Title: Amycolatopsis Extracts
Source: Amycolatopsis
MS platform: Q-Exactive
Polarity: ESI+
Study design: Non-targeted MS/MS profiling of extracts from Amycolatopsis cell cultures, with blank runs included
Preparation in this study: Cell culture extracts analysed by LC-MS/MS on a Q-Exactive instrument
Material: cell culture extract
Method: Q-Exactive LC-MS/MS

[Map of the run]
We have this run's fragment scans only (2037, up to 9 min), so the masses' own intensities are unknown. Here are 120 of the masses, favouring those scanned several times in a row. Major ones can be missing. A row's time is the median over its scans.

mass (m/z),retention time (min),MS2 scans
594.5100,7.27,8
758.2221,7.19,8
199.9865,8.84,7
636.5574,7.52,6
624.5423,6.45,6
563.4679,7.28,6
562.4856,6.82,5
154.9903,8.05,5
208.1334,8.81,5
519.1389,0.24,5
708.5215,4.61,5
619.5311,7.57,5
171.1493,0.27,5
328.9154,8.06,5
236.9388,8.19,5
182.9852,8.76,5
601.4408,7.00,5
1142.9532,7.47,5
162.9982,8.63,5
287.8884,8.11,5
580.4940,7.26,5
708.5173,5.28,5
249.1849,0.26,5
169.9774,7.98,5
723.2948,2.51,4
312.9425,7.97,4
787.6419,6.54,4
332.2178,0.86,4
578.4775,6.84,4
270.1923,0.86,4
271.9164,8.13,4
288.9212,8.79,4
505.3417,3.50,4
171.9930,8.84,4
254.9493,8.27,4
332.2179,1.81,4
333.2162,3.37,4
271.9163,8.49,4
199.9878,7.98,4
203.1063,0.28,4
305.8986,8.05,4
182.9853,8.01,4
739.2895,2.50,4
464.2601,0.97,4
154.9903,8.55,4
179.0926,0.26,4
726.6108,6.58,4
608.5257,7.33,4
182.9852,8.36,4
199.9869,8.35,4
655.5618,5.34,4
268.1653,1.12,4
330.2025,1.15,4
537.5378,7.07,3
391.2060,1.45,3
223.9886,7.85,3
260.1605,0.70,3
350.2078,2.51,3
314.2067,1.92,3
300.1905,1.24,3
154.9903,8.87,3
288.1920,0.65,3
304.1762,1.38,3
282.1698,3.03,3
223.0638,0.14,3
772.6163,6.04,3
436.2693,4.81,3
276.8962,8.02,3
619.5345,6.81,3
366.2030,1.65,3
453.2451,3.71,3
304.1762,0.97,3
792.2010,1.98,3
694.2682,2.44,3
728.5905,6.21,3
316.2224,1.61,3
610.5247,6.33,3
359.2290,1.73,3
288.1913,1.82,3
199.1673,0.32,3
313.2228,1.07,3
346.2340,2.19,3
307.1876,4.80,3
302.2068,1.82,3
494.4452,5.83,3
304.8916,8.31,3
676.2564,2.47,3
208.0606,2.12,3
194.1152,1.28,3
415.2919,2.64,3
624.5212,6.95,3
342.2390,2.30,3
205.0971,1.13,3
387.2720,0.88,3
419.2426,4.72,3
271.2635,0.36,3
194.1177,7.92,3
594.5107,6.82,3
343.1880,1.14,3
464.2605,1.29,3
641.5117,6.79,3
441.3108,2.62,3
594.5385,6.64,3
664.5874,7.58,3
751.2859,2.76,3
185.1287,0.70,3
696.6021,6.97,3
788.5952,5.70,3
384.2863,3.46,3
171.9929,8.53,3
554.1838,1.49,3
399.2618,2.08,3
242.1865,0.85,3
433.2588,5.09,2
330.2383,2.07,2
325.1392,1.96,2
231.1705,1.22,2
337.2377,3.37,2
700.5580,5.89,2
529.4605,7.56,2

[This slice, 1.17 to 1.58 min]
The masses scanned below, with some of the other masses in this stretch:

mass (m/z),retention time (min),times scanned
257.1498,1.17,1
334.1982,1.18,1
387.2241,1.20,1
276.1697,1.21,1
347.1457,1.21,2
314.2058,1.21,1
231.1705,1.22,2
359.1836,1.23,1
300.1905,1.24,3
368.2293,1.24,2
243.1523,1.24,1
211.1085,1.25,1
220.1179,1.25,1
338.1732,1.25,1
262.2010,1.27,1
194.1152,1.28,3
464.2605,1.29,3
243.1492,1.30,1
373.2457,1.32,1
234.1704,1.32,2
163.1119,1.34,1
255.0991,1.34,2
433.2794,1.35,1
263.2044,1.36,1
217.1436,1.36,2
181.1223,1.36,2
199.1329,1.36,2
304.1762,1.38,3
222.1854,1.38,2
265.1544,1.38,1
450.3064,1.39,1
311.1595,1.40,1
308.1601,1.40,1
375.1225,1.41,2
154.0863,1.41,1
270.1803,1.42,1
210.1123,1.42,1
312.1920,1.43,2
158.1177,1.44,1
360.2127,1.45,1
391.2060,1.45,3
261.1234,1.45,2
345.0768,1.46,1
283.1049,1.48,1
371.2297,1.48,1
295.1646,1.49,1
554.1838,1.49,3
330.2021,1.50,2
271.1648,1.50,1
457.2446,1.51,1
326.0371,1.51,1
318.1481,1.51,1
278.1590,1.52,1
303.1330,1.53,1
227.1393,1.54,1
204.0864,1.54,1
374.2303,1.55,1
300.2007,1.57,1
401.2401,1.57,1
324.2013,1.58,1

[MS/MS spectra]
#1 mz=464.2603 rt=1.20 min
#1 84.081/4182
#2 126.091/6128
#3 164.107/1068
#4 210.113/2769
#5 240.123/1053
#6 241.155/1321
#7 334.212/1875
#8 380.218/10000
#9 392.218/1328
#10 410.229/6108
Likely formula C20H37N3O9 ([M+H]+, ion C20H38N3O9+).
Peak assignments: 84.081 C5H10N+ | 126.091 C7H12NO+ | 164.107 C10H14NO+ | 210.113 C11H16NO3+ | 240.123 C12H18NO4+ | 241.155 C12H21N2O3+ | 334.212 C18H28N3O3+ | 380.218 C19H30N3O5+ | 392.218 C20H30N3O5+ | 410.229 C20H32N3O6+ (loss of 3 H2O)

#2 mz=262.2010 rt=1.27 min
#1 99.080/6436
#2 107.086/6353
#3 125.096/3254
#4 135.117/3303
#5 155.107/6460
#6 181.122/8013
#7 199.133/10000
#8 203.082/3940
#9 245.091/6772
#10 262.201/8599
Likely formula C13H24O4 ([M+NH4]+, ion C13H28NO4+).
Peak assignments: 99.080 C6H11O+ | 107.086 C8H11+ | 125.096 C8H13O+ | 135.117 C10H15+ | 181.122 C11H17O2+ | 199.133 C11H19O3+ | 262.201 precursor

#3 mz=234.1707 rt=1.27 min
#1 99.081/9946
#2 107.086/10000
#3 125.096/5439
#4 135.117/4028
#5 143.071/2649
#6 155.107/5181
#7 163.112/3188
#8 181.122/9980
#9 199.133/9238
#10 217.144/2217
Ion formula C11H24NO4+; adduct and structure open.
Peak assignments: 99.081 C6H11O+ | 107.086 C8H11+ | 125.096 C8H13O+ | 135.117 C10H15+ | 155.107 C9H15O2+ | 163.112 C11H15O+ | 181.122 C11H17O2+ (loss of 2 H2O + NH3) | 199.133 C11H19O3+ (loss of H2O + NH3) | 217.144 C11H21O4+ (loss of NH3)

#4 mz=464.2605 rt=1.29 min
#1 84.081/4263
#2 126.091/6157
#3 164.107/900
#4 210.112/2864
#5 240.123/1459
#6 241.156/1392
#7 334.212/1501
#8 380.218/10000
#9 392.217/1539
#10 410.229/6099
Likely formula C20H37N3O9 ([M+H]+, ion C20H38N3O9+).
Peak assignments: 84.081 C5H10N+ | 126.091 C7H12NO+ | 164.107 C10H14NO+ | 210.112 C11H16NO3+ | 240.123 C12H18NO4+ | 241.156 C12H21N2O3+ | 334.212 C18H28N3O3+ | 380.218 C19H30N3O5+ | 392.217 C20H30N3O5+ | 410.229 C20H32N3O6+ (loss of 3 H2O)

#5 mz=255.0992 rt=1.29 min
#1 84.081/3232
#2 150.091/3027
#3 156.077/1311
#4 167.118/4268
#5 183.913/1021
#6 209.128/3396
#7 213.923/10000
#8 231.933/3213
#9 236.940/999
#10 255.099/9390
Fragments with one fitting formula: 167.118 C9H15N2O+, 150.091 C9H12NO+, 84.081 C5H10N+. Commonly read as 84.081 (lysine or pipecolate immonium), though other structures fit. No formula scored well. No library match.

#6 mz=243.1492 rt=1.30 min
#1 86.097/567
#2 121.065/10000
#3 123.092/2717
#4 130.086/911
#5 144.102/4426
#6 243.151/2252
Ion formula C15H19N2O+; adduct and structure open.
Peak assignments: 86.097 C5H12N+ | 121.065 C8H9O+ | 123.092 C7H11N2+ | 243.151 precursor

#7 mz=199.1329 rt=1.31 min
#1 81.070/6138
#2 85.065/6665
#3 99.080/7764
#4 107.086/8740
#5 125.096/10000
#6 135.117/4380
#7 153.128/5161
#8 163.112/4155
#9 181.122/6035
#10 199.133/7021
Ion formula C11H19O3+; adduct and structure open.
Peak assignments: 81.070 C6H9+ | 85.065 C5H9O+ | 99.080 C6H11O+ | 107.086 C8H11+ (loss of C3H8O3) | 125.096 C8H13O+ (loss of C3H6O2) | 135.117 C10H15+ (loss of CH2O2 + H2O) | 153.128 C10H17O+ (loss of CH2O2) | 163.112 C11H15O+ (loss of 2 H2O) | 181.122 C11H17O2+ (loss of H2O) | 199.133 precursor

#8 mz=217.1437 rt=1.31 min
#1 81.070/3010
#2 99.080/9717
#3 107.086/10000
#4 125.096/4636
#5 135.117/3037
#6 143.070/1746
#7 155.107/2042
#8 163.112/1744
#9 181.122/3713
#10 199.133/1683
Ion formula C11H21O4+; adduct and structure open. Class: Oxolanes.
Peak assignments: 81.070 C6H9+ | 99.080 C6H11O+ | 107.086 C8H11+ | 125.096 C8H13O+ (loss of C3H8O3) | 135.117 C10H15+ | 143.070 C7H11O3+ (loss of C4H10O) | 155.107 C9H15O2+ (loss of C2H6O2) | 163.112 C11H15O+ (loss of 3 H2O) | 181.122 C11H17O2+ (loss of 2 H2O) | 199.133 C11H19O3+ (loss of H2O)

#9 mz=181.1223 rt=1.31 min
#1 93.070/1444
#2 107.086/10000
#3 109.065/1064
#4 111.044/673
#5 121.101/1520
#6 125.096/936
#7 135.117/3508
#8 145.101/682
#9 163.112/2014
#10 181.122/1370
Ion formula C11H17O2+; adduct and structure open. Class: Benzofurans.
Peak assignments: 93.070 C7H9+ (loss of C4H8O2) | 107.086 C8H11+ (loss of C3H6O2) | 109.065 C7H9O+ (loss of C4H8O) | 111.044 C6H7O2+ (loss of C5H10) | 121.101 C9H13+ (loss of C2H4O2) | 125.096 C8H13O+ (loss of C3H4O) | 135.117 C10H15+ (loss of CH2O2) | 145.101 C11H13+ (loss of 2 H2O) | 163.112 C11H15O+ (loss of H2O) | 181.122 precursor

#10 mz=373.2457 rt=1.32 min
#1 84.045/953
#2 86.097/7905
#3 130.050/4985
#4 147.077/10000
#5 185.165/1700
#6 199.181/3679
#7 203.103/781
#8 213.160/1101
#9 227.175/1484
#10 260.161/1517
Likely formula C17H32N4O5 ([M+H]+, ion C17H33N4O5+).
Peak assignments: 84.045 C4H6NO+ | 86.097 C5H12N+ | 130.050 C5H8NO3+ | 147.077 C5H11N2O3+ | 185.165 C10H21N2O+ | 199.181 C11H23N2O+ | 203.103 C8H15N2O4+ | 213.160 C11H21N2O2+ | 227.175 C12H23N2O2+ | 260.161 C11H22N3O4+

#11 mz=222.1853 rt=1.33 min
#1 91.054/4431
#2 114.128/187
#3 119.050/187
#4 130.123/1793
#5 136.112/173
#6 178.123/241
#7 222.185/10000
Likely formula C14H24NO ([M]+, ion C14H24NO+). Class: Benzene and substituted derivatives.
Peak assignments: 91.054 C7H7+ | 114.128 C7H16N+ | 119.050 C8H7O+ | 130.123 C7H16NO+ (loss of C7H8) | 178.123 C11H16NO+ (loss of C3H8) | 222.185 precursor
Candidates for C14H24NO [M]+, with the chance of each: 0.19 C[N+](C)(CCCCCO)Cc1ccccc1 (in silico) | 0.81 none of these

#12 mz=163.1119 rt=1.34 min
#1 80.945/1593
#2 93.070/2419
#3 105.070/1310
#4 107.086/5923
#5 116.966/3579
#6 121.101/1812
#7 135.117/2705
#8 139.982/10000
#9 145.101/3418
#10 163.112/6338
Ion formula probably C11H15O+.
Peak assignments: 93.070 C7H9+ (loss of C4H6O) | 105.070 C8H9+ (loss of C3H6O) | 107.086 C8H11+ (loss of C3H4O) | 121.101 C9H13+ (loss of C2H2O) | 135.117 C10H15+ (loss of CO) | 145.101 C11H13+ (loss of H2O) | 163.112 precursor

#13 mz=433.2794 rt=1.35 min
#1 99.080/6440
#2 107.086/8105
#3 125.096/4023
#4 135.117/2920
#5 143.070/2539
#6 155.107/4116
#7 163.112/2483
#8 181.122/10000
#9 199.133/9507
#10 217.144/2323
Ion formula C22H41O8+; adduct and structure open.
Peak assignments: 99.080 C6H11O+ | 107.086 C8H11+ | 125.096 C8H13O+ | 135.117 C10H15+ | 143.070 C7H11O3+ | 155.107 C9H15O2+ | 163.112 C11H15O+ | 181.122 C11H17O2+ | 199.133 C11H19O3+ | 217.144 C11H21O4+

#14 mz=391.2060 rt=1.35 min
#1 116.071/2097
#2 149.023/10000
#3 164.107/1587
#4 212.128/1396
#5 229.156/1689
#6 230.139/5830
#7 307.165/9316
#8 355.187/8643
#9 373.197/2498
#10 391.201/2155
Likely formula C17H30N2O8 ([M+H]+, ion C17H31N2O8+). Class: Carboxylic acids and derivatives.
Peak assignments: 116.071 C5H10NO2+ | 149.023 C8H5O3+ | 164.107 C10H14NO+ | 212.128 C11H18NO3+ | 229.156 C11H21N2O3+ | 230.139 C11H20NO4+ | 307.165 C16H23N2O4+ | 355.187 C17H27N2O6+ (loss of 2 H2O) | 373.197 C17H29N2O7+ (loss of H2O)
Candidates for C17H30N2O8 [M+H]+, with the chance of each: 0.15 CC(C)CC(NCC(=O)C(O)C(O)C(O)CO)C(=O)N1CCCC1C(=O)O (in silico) | 0.85 none of these

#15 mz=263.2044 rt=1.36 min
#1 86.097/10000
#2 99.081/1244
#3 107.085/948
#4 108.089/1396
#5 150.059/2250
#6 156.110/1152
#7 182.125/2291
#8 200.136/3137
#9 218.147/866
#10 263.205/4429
No formula scored well. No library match.

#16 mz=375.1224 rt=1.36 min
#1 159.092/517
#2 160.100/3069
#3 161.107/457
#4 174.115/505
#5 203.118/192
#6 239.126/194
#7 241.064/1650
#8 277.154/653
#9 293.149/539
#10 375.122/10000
Fragments with one fitting formula: 161.107 C10H13N2+, 159.092 C10H11N2+. Commonly read as 159.092 (tryptophan immonium), though other structures fit. Formula candidates: C15H23N2O7S+, score 0.41. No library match.

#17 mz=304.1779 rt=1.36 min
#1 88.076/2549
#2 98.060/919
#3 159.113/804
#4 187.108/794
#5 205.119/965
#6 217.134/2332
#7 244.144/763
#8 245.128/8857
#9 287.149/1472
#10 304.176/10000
[M+H]+ of C15H21N5O2; probably N=C(N)NCCCC1NC(=O)C(Cc2ccccc2)NC1=O or a near isomer. Class: Carboxylic acids and derivatives.
Peak assignments: 88.076 C4H10NO+ | 98.060 C5H8NO+ | 159.113 C7H15N2O2+ | 217.134 C13H17N2O+ (loss of C2H5N3O) | 244.144 C14H18N3O+ (loss of CH4N2O) | 245.128 C14H17N2O2+ (loss of CH5N3) | 287.149 C15H19N4O2+ (loss of NH3) | 304.176 precursor

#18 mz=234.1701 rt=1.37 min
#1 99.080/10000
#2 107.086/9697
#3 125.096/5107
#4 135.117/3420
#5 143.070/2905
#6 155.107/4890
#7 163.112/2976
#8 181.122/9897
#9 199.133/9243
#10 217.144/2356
Likely formula C11H20O4 ([M+NH4]+, ion C11H24NO4+).
Peak assignments: 99.080 C6H11O+ | 107.086 C8H11+ | 125.096 C8H13O+ | 135.117 C10H15+ | 155.107 C9H15O2+ | 163.112 C11H15O+ | 181.122 C11H17O2+ (loss of 2 H2O + NH3) | 199.133 C11H19O3+ (loss of H2O + NH3) | 217.144 C11H21O4+ (loss of NH3)

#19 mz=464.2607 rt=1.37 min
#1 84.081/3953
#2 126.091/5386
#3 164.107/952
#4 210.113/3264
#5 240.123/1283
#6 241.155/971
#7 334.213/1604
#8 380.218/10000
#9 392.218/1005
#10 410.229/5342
Likely formula C20H37N3O9 ([M+H]+, ion C20H38N3O9+).
Peak assignments: 84.081 C5H10N+ | 126.091 C7H12NO+ | 164.107 C10H14NO+ | 210.113 C11H16NO3+ | 240.123 C12H18NO4+ | 241.155 C12H21N2O3+ | 334.213 C18H28N3O3+ | 380.218 C19H30N3O5+ | 392.218 C20H30N3O5+ | 410.229 C20H32N3O6+ (loss of 3 H2O)

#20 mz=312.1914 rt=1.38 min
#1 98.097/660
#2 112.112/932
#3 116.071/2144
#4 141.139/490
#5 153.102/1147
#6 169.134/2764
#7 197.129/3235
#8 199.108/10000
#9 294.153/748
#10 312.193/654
Likely formula C15H25N3O4 ([M+H]+, ion C15H26N3O4+). Class: Carboxylic acids and derivatives.
Peak assignments: 98.097 C6H12N+ | 112.112 C7H14N+ | 116.071 C5H10NO2+ | 141.139 C8H17N2+ | 153.102 C8H13N2O+ | 169.134 C9H17N2O+ | 197.129 C10H17N2O2+ | 199.108 C9H15N2O3+ | 312.193 precursor
Candidates for C15H25N3O4 [M+H]+, with the chance of each: 0.14 CC(C)CC1NC(C)N(CC(=O)N2CCCC2C(=O)O)C1=O (in silico) | 0.03 CC=C(NC(=O)C(N)CC(C)C)C(=O)N1CCCC1C(=O)O (in silico) | 0.83 none of these

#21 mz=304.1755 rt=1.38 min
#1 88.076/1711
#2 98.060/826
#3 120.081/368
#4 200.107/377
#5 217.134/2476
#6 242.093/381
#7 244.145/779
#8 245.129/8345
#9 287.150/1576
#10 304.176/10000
[M+H]+ of C15H21N5O2; probably N=C(N)NCCCC1NC(=O)C(Cc2ccccc2)NC1=O or a near isomer. Class: Carboxylic acids and derivatives.
Peak assignments: 88.076 C4H10NO+ | 98.060 C5H8NO+ | 120.081 C8H10N+ | 200.107 C13H14NO+ | 217.134 C13H17N2O+ (loss of C2H5N3O) | 244.145 C14H18N3O+ (loss of CH4N2O) | 245.129 C14H17N2O2+ (loss of CH5N3) | 287.150 C15H19N4O2+ (loss of NH3) | 304.176 precursor

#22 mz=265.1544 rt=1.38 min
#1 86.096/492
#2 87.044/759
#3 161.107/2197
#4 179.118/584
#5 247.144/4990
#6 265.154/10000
Ion formula C14H21N2O3+; adduct and structure open.
Peak assignments: 86.096 C5H12N+ | 87.044 C4H7O2+ | 161.107 C10H13N2+ | 179.118 C10H15N2O+ (loss of C4H6O2) | 247.144 C14H19N2O2+ (loss of H2O) | 265.154 precursor

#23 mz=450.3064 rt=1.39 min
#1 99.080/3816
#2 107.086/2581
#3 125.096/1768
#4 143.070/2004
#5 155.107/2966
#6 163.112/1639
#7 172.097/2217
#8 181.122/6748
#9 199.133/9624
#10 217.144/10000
Comes out with scan 18, and together they fit one molecule, C11H20O4, as [M+NH4]+ there and [2M+NH4]+ here. The ion is then C22H44NO8+.
Peak assignments: 99.080 C6H11O+ | 107.086 C8H11+ | 125.096 C8H13O+ | 143.070 C7H11O3+ | 155.107 C9H15O2+ | 163.112 C11H15O+ | 172.097 C8H14NO3+ | 181.122 C11H17O2+ | 199.133 C11H19O3+ | 217.144 C11H21O4+

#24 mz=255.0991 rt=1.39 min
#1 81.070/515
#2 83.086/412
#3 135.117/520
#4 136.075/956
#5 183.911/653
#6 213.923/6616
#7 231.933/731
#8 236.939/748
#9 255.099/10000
Elutes with scan 18, and the two masses fit one molecule, C11H20O4, as [M+NH4]+ there and [M+K]+ here. The ion is then C11H20KO4+.

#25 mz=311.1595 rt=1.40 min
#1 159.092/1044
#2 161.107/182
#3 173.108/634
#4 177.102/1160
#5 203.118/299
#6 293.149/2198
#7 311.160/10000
C15H23N2O5+ fits the precursor's mass; [M+H]+ of C15H22N2O5. Structure not assigned.
Peak assignments: 159.092 C10H11N2+ | 161.107 C10H13N2+ | 173.108 C11H13N2+ | 177.102 C10H13N2O+ | 203.118 C12H15N2O+ | 293.149 C15H21N2O4+ (loss of H2O) | 311.160 precursor

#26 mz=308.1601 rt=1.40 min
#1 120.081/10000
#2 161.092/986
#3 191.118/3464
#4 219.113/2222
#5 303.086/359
Likely formula C15H21N3O4 ([M+H]+, ion C15H22N3O4+). Class: Polypeptides.
Peak assignments: 120.081 C8H10N+ | 161.092 C6H13N2O3+ | 191.118 C11H15N2O+ | 219.113 C12H15N2O2+ (loss of C3H7NO2)
Candidates for C15H21N3O4 [M+H]+, with the chance of each: 0.45 Phe-Ala-Ala, CC(NC(=O)C(C)NC(=O)C(N)Cc1ccccc1)C(=O)O | 0.04 H-Ala-Phe-Ala-OH, CC(N)C(=O)NC(Cc1ccccc1)C(=O)NC(C)C(=O)O | 0.51 none of these

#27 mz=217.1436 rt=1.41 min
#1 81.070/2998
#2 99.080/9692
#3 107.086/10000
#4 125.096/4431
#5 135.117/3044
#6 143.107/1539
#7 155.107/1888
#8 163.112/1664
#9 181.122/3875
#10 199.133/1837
Appears at about the same time as scan 18, and together they fit one molecule, C11H20O4, as [M+NH4]+ there and [M+H]+ here. So this ion is probably C11H21O4+.
Peak assignments: 81.070 C6H9+ | 99.080 C6H11O+ | 107.086 C8H11+ | 125.096 C8H13O+ (loss of C3H8O3) | 135.117 C10H15+ | 143.107 C8H15O2+ (loss of C3H6O2) | 155.107 C9H15O2+ (loss of C2H6O2) | 163.112 C11H15O+ (loss of 3 H2O) | 181.122 C11H17O2+ (loss of 2 H2O) | 199.133 C11H19O3+ (loss of H2O)

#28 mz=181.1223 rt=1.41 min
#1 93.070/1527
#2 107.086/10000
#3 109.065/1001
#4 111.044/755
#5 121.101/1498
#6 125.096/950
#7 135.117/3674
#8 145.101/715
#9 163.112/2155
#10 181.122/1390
Elutes with scan 18, and together they fit one molecule, C11H20O4, as [M+NH4]+ there and [M+H-2H2O]+ here. So this ion is probably C11H17O2+.
Peak assignments: 93.070 C7H9+ (loss of C4H8O2) | 107.086 C8H11+ (loss of C3H6O2) | 109.065 C7H9O+ (loss of C4H8O) | 111.044 C6H7O2+ (loss of C5H10) | 121.101 C9H13+ (loss of C2H4O2) | 125.096 C8H13O+ (loss of C3H4O) | 135.117 C10H15+ (loss of CH2O2) | 145.101 C11H13+ (loss of 2 H2O) | 163.112 C11H15O+ (loss of H2O) | 181.122 precursor

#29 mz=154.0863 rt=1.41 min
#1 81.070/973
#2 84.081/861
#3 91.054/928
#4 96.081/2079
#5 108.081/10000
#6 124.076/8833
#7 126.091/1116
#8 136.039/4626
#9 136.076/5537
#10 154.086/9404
Ion formula C8H12NO2+; adduct and structure open.
Peak assignments: 81.070 C6H9+ (loss of C2H3NO2) | 84.081 C5H10N+ (loss of C3H2O2) | 91.054 C7H7+ (loss of CH5NO2) | 96.081 C6H10N+ (loss of C2H2O2) | 108.081 C7H10N+ (loss of CH2O2) | 124.076 C7H10NO+ (loss of CH2O) | 126.091 C7H12NO+ (loss of CO) | 136.076 C8H10NO+ (loss of H2O) | 154.086 precursor

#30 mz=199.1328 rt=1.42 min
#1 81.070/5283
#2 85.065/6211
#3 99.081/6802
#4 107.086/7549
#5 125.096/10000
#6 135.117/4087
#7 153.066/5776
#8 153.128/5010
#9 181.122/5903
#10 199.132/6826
Elutes with scan 18, and the two masses fit one molecule, C11H20O4, as [M+NH4]+ there and [M+H-H2O]+ here. The ion is then C11H19O3+.
Peak assignments: 81.070 C6H9+ | 85.065 C5H9O+ | 99.081 C6H11O+ | 107.086 C8H11+ (loss of C3H8O3) | 125.096 C8H13O+ (loss of C3H6O2) | 135.117 C10H15+ (loss of CH2O2 + H2O) | 153.128 C10H17O+ (loss of CH2O2) | 181.122 C11H17O2+ (loss of H2O) | 199.132 precursor

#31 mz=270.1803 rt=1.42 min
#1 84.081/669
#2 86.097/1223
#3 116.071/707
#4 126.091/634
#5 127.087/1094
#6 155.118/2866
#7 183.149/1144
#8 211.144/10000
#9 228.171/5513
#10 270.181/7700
Ion C13H24N3O3+; neutral C13H23N3O3, RDBE 4; structure open.
Peak assignments: 84.081 C5H10N+ | 86.097 C5H12N+ | 116.071 C5H10NO2+ | 126.091 C7H12NO+ | 127.087 C6H11N2O+ | 155.118 C8H15N2O+ | 183.149 C10H19N2O+ (loss of C3H5NO2) | 211.144 C11H19N2O2+ (loss of C2H5NO) | 228.171 C11H22N3O2+ (loss of C2H2O) | 270.181 precursor

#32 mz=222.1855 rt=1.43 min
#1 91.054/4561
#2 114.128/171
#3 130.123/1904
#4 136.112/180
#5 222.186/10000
Likely formula C14H24NO ([M]+, ion C14H24NO+). Class: Benzene and substituted derivatives.
Peak assignments: 91.054 C7H7+ | 130.123 C7H16NO+ (loss of C7H8) | 222.186 precursor
Candidates for C14H24NO [M]+, with the chance of each: 0.19 C[N+](C)(CCCCCO)Cc1ccccc1 (in silico) | 0.81 none of these

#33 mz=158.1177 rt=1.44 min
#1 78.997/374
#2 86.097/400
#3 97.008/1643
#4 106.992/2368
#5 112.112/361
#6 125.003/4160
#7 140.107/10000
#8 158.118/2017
Likely formula C8H15NO2 ([M+H]+, ion C8H16NO2+).
Peak assignments: 86.097 C5H12N+ (loss of C3H4O2) | 140.107 C8H14NO+ (loss of H2O) | 158.118 precursor
Candidates for C8H15NO2 [M+H]+, with the chance of each: 0.25 1-[(2S)-2-hydroxypropyl]piperidin-2-one, CC(O)CN1CCCCC1=O | 0.75 none of these

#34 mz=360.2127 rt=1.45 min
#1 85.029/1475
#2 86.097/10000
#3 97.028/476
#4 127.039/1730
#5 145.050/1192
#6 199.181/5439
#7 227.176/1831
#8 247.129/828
Likely formula C16H29N3O6 ([M+H]+, ion C16H30N3O6+).
Peak assignments: 85.029 C4H5O2+ | 86.097 C5H12N+ | 97.028 C5H5O2+ | 127.039 C6H7O3+ | 145.050 C6H9O4+ | 199.181 C11H23N2O+ | 227.176 C12H23N2O2+ | 247.129 C10H19N2O5+
Candidates for C16H29N3O6 [M+H]+, with the chance of each: 0.11 Ile-Ile-Asp, CCC(C)C(N)C(=O)NC(C(=O)NC(CC(=O)O)C(=O)O)C(C)CC | 0.09 Ile-Leu-Asp, CCC(C)C(N)C(=O)NC(CC(C)C)C(=O)NC(CC(=O)O)C(=O)O | 0.08 Leu-Ile-Asp, CCC(C)C(NC(=O)C(N)CC(C)C)C(=O)NC(CC(=O)O)C(=O)O | 0.06 Leu-Leu-Asp, CC(C)CC(N)C(=O)NC(CC(C)C)C(=O)NC(CC(=O)O)C(=O)O | 0.66 none of these

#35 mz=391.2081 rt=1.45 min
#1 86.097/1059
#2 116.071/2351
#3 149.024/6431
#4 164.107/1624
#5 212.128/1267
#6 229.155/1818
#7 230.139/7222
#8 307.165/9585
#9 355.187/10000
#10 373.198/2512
Likely formula C17H30N2O8 ([M+H]+, ion C17H31N2O8+). Class: Carboxylic acids and derivatives.
Peak assignments: 86.097 C5H12N+ | 116.071 C5H10NO2+ | 149.024 C8H5O3+ | 164.107 C10H14NO+ | 212.128 C11H18NO3+ | 229.155 C11H21N2O3+ | 230.139 C11H20NO4+ | 307.165 C16H23N2O4+ | 355.187 C17H27N2O6+ (loss of 2 H2O) | 373.198 C17H29N2O7+ (loss of H2O)
Candidates for C17H30N2O8 [M+H]+, with the chance of each: 0.15 CC(C)CC(NCC(=O)C(O)C(O)C(O)CO)C(=O)N1CCCC1C(=O)O (in silico) | 0.85 none of these

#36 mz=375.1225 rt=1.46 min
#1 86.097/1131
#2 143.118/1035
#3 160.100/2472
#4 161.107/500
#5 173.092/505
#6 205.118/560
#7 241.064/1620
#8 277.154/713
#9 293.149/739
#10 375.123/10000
Formula candidates: C15H23N2O7S+, score 0.55. The first would be C15H22N2O7S as [M+H]+. Assuming C15H23N2O7S+: fragments: 293.149 C15H21N2O4+, 277.154 C15H21N2O3+, 241.064 C10H13N2O3S+, 205.118 C8H17N2O4+, 173.092 C7H13N2O3+, 161.107 C10H13N2+, 143.118 C7H15N2O+, 86.097 C5H12N+. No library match.

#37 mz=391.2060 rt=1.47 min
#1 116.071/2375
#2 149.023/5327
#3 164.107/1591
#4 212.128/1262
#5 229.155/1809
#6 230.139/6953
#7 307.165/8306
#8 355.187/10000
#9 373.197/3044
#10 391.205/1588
Likely formula C17H30N2O8 ([M+H]+, ion C17H31N2O8+). Class: Carboxylic acids and derivatives.
Peak assignments: 116.071 C5H10NO2+ | 149.023 C8H5O3+ | 164.107 C10H14NO+ | 212.128 C11H18NO3+ | 229.155 C11H21N2O3+ | 230.139 C11H20NO4+ | 307.165 C16H23N2O4+ | 355.187 C17H27N2O6+ (loss of 2 H2O) | 373.197 C17H29N2O7+ (loss of H2O) | 391.205 precursor
Candidates for C17H30N2O8 [M+H]+, with the chance of each: 0.15 CC(C)CC(NCC(=O)C(O)C(O)C(O)CO)C(=O)N1CCCC1C(=O)O (in silico) | 0.85 none of these

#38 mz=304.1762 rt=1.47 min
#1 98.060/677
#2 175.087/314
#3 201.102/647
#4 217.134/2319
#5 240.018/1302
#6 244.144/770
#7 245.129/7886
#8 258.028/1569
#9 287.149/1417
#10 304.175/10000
[M+H]+ of C15H21N5O2; probably N=C(N)NCCCC1NC(=O)C(Cc2ccccc2)NC1=O or a near isomer. Class: Carboxylic acids and derivatives.
Peak assignments: 98.060 C5H8NO+ | 201.102 C12H13N2O+ | 217.134 C13H17N2O+ (loss of C2H5N3O) | 244.144 C14H18N3O+ (loss of CH4N2O) | 245.129 C14H17N2O2+ (loss of CH5N3) | 287.149 C15H19N4O2+ (loss of NH3) | 304.175 precursor

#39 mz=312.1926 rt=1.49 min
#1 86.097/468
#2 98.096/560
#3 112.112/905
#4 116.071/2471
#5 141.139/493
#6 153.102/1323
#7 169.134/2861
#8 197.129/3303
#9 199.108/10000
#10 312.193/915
Likely formula C15H25N3O4 ([M+H]+, ion C15H26N3O4+). Class: Carboxylic acids and derivatives.
Peak assignments: 86.097 C5H12N+ | 98.096 C6H12N+ | 112.112 C7H14N+ | 116.071 C5H10NO2+ | 141.139 C8H17N2+ | 153.102 C8H13N2O+ | 169.134 C9H17N2O+ | 197.129 C10H17N2O2+ | 199.108 C9H15N2O3+ | 312.193 precursor
Candidates for C15H25N3O4 [M+H]+, with the chance of each: 0.14 CC(C)CC1NC(C)N(CC(=O)N2CCCC2C(=O)O)C1=O (in silico) | 0.03 CC=C(NC(=O)C(N)CC(C)C)C(=O)N1CCCC1C(=O)O (in silico) | 0.83 none of these

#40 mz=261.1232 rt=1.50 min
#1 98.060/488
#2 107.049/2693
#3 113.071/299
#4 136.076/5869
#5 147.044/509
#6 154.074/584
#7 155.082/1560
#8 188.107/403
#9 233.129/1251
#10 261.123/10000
Formula C14H16N2O3, ion [M+H]+. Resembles cyclo(tyrosyl-prolyl) (c1(CC2N=C(O)C3CCCN3C2=O)ccc(O)cc1) but not peak for peak; possibly an isomer. Class: Organic acids and derivatives / Carboxylic acids and derivatives.
Peak assignments: 98.060 C5H8NO+ | 107.049 C7H7O+ | 113.071 C5H9N2O+ | 136.076 C8H10NO+ | 147.044 C9H7O2+ | 155.082 C7H11N2O2+ | 188.107 C12H14NO+ (loss of C2H3NO2) | 233.129 C13H17N2O2+ (loss of CO) | 261.123 precursor

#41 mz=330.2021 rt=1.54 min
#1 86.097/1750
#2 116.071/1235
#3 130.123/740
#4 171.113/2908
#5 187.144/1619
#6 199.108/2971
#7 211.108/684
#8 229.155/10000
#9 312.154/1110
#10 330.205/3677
Tentatively Thr-Pro-Ile, CCC(C)C(NC(=O)C1CCCN1C(=O)C(N)C(C)O)C(=O)O or a related isomer (C15H27N3O5, [M+H]+).
Peak assignments: 86.097 C5H12N+ | 116.071 C5H10NO2+ | 130.123 C7H16NO+ | 171.113 C8H15N2O2+ | 187.144 C9H19N2O2+ | 199.108 C9H15N2O3+ | 211.108 C10H15N2O3+ | 229.155 C11H21N2O3+ | 330.205 precursor
Candidates for C15H27N3O5 [M+H]+, with the chance of each: 0.42 Thr-Pro-Ile, CCC(C)C(NC(=O)C1CCCN1C(=O)C(N)C(C)O)C(=O)O | 0.17 Thr-Pro-Leu, CC(C)CC(NC(=O)C1CCCN1C(=O)C(N)C(C)O)C(=O)O | 0.41 none of these

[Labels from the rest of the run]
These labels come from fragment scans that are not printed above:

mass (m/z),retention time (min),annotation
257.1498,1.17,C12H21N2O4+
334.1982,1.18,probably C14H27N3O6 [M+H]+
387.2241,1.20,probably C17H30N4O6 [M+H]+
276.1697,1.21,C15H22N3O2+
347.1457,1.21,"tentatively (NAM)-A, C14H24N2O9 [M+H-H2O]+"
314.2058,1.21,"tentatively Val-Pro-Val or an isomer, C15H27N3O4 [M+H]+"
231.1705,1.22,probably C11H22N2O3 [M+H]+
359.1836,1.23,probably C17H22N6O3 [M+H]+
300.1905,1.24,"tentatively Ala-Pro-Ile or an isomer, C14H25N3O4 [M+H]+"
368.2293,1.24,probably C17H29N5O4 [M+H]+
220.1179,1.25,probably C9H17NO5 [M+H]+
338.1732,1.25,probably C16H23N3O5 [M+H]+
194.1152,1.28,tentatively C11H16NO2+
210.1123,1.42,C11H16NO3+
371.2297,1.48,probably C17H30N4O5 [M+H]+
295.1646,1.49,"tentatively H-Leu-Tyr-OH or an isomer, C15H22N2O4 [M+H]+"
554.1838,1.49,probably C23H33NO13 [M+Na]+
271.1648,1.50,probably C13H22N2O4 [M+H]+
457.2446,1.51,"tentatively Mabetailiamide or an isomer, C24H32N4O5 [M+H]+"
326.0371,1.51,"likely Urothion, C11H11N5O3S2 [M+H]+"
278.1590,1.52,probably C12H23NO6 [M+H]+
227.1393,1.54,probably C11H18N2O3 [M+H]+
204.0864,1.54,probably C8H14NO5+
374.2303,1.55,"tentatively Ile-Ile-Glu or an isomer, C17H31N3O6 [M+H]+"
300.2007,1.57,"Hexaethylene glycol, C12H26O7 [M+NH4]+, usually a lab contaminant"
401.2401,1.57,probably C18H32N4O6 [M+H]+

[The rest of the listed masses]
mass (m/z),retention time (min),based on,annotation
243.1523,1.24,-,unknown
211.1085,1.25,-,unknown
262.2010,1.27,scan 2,probably C13H24O4 [M+NH4]+
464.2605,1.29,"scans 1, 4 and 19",probably C20H37N3O9 [M+H]+
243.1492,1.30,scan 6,C15H19N2O+
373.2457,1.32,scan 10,probably C17H32N4O5 [M+H]+
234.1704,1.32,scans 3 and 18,probably C11H20O4 [M+NH4]+
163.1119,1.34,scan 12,tentatively C11H15O+
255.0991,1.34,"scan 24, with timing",probably [M+K]+ of the molecule that gives 234.1704 (C11H20O4)
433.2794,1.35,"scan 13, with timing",probably [2M+H]+ of the molecule that gives 234.1704 (C11H20O4)
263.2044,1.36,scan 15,unknown
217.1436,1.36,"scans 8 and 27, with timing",probably [M+H]+ of the molecule that gives 234.1704 (C11H20O4)
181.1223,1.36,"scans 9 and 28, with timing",probably [M+H-2H2O]+ of the molecule that gives 234.1704 (C11H20O4)
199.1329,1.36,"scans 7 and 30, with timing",probably [M+H-H2O]+ of the molecule that gives 234.1704 (C11H20O4)
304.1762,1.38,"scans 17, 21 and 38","likely N=C(N)NCCCC1NC(=O)C(Cc2ccccc2)NC1=O or an isomer, C15H21N5O2 [M+H]+"
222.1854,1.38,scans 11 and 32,probably C14H24NO [M]+
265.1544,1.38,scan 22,C14H21N2O3+
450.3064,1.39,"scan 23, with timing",probably [2M+NH4]+ of the molecule that gives 234.1704 (C11H20O4)
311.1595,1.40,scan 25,probably C15H22N2O5 [M+H]+
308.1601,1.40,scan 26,probably C15H21N3O4 [M+H]+
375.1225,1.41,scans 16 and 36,unknown
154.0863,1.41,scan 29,C8H12NO2+
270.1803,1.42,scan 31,C13H24N3O3+
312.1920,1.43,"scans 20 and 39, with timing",probably [M+H-H2O]+ of the molecule that gives 330.2021 (tentatively Thr-Pro-Ile or an isomer)
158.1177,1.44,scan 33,probably C8H15NO2 [M+H]+
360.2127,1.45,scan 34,probably C16H29N3O6 [M+H]+
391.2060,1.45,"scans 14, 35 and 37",probably C17H30N2O8 [M+H]+
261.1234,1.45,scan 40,"tentatively cyclo(tyrosyl-prolyl) or an isomer, C14H16N2O3 [M+H]+"
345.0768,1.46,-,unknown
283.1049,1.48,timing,probably [M+Na]+ of the molecule that gives 261.1234 (tentatively cyclo(tyrosyl-prolyl) or an isomer)
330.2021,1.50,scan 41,"tentatively Thr-Pro-Ile or an isomer, C15H27N3O5 [M+H]+"
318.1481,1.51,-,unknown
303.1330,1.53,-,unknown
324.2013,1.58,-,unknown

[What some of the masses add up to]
- At 1.32 min, 7 masses probably come from one molecule, C11H20O4: 234.1704 [M+NH4]+, 217.1436 [M+H]+, 255.0991 [M+K]+, 199.1329 [M+H-H2O]+, 181.1223 [M+H-2H2O]+, 433.2794 [2M+H]+ and 450.3064 [2M+NH4]+.
- At 1.45 min, 2 masses probably come from one molecule, tentatively cyclo(tyrosyl-prolyl) or an isomer (C14H16N2O3): 261.1234 [M+H]+ and 283.1049 [M+Na]+.
- At 1.50 min, 2 masses probably come from one molecule, tentatively Thr-Pro-Ile or an isomer (C15H27N3O5): 330.2021 [M+H]+ and 312.1920 [M+H-H2O]+.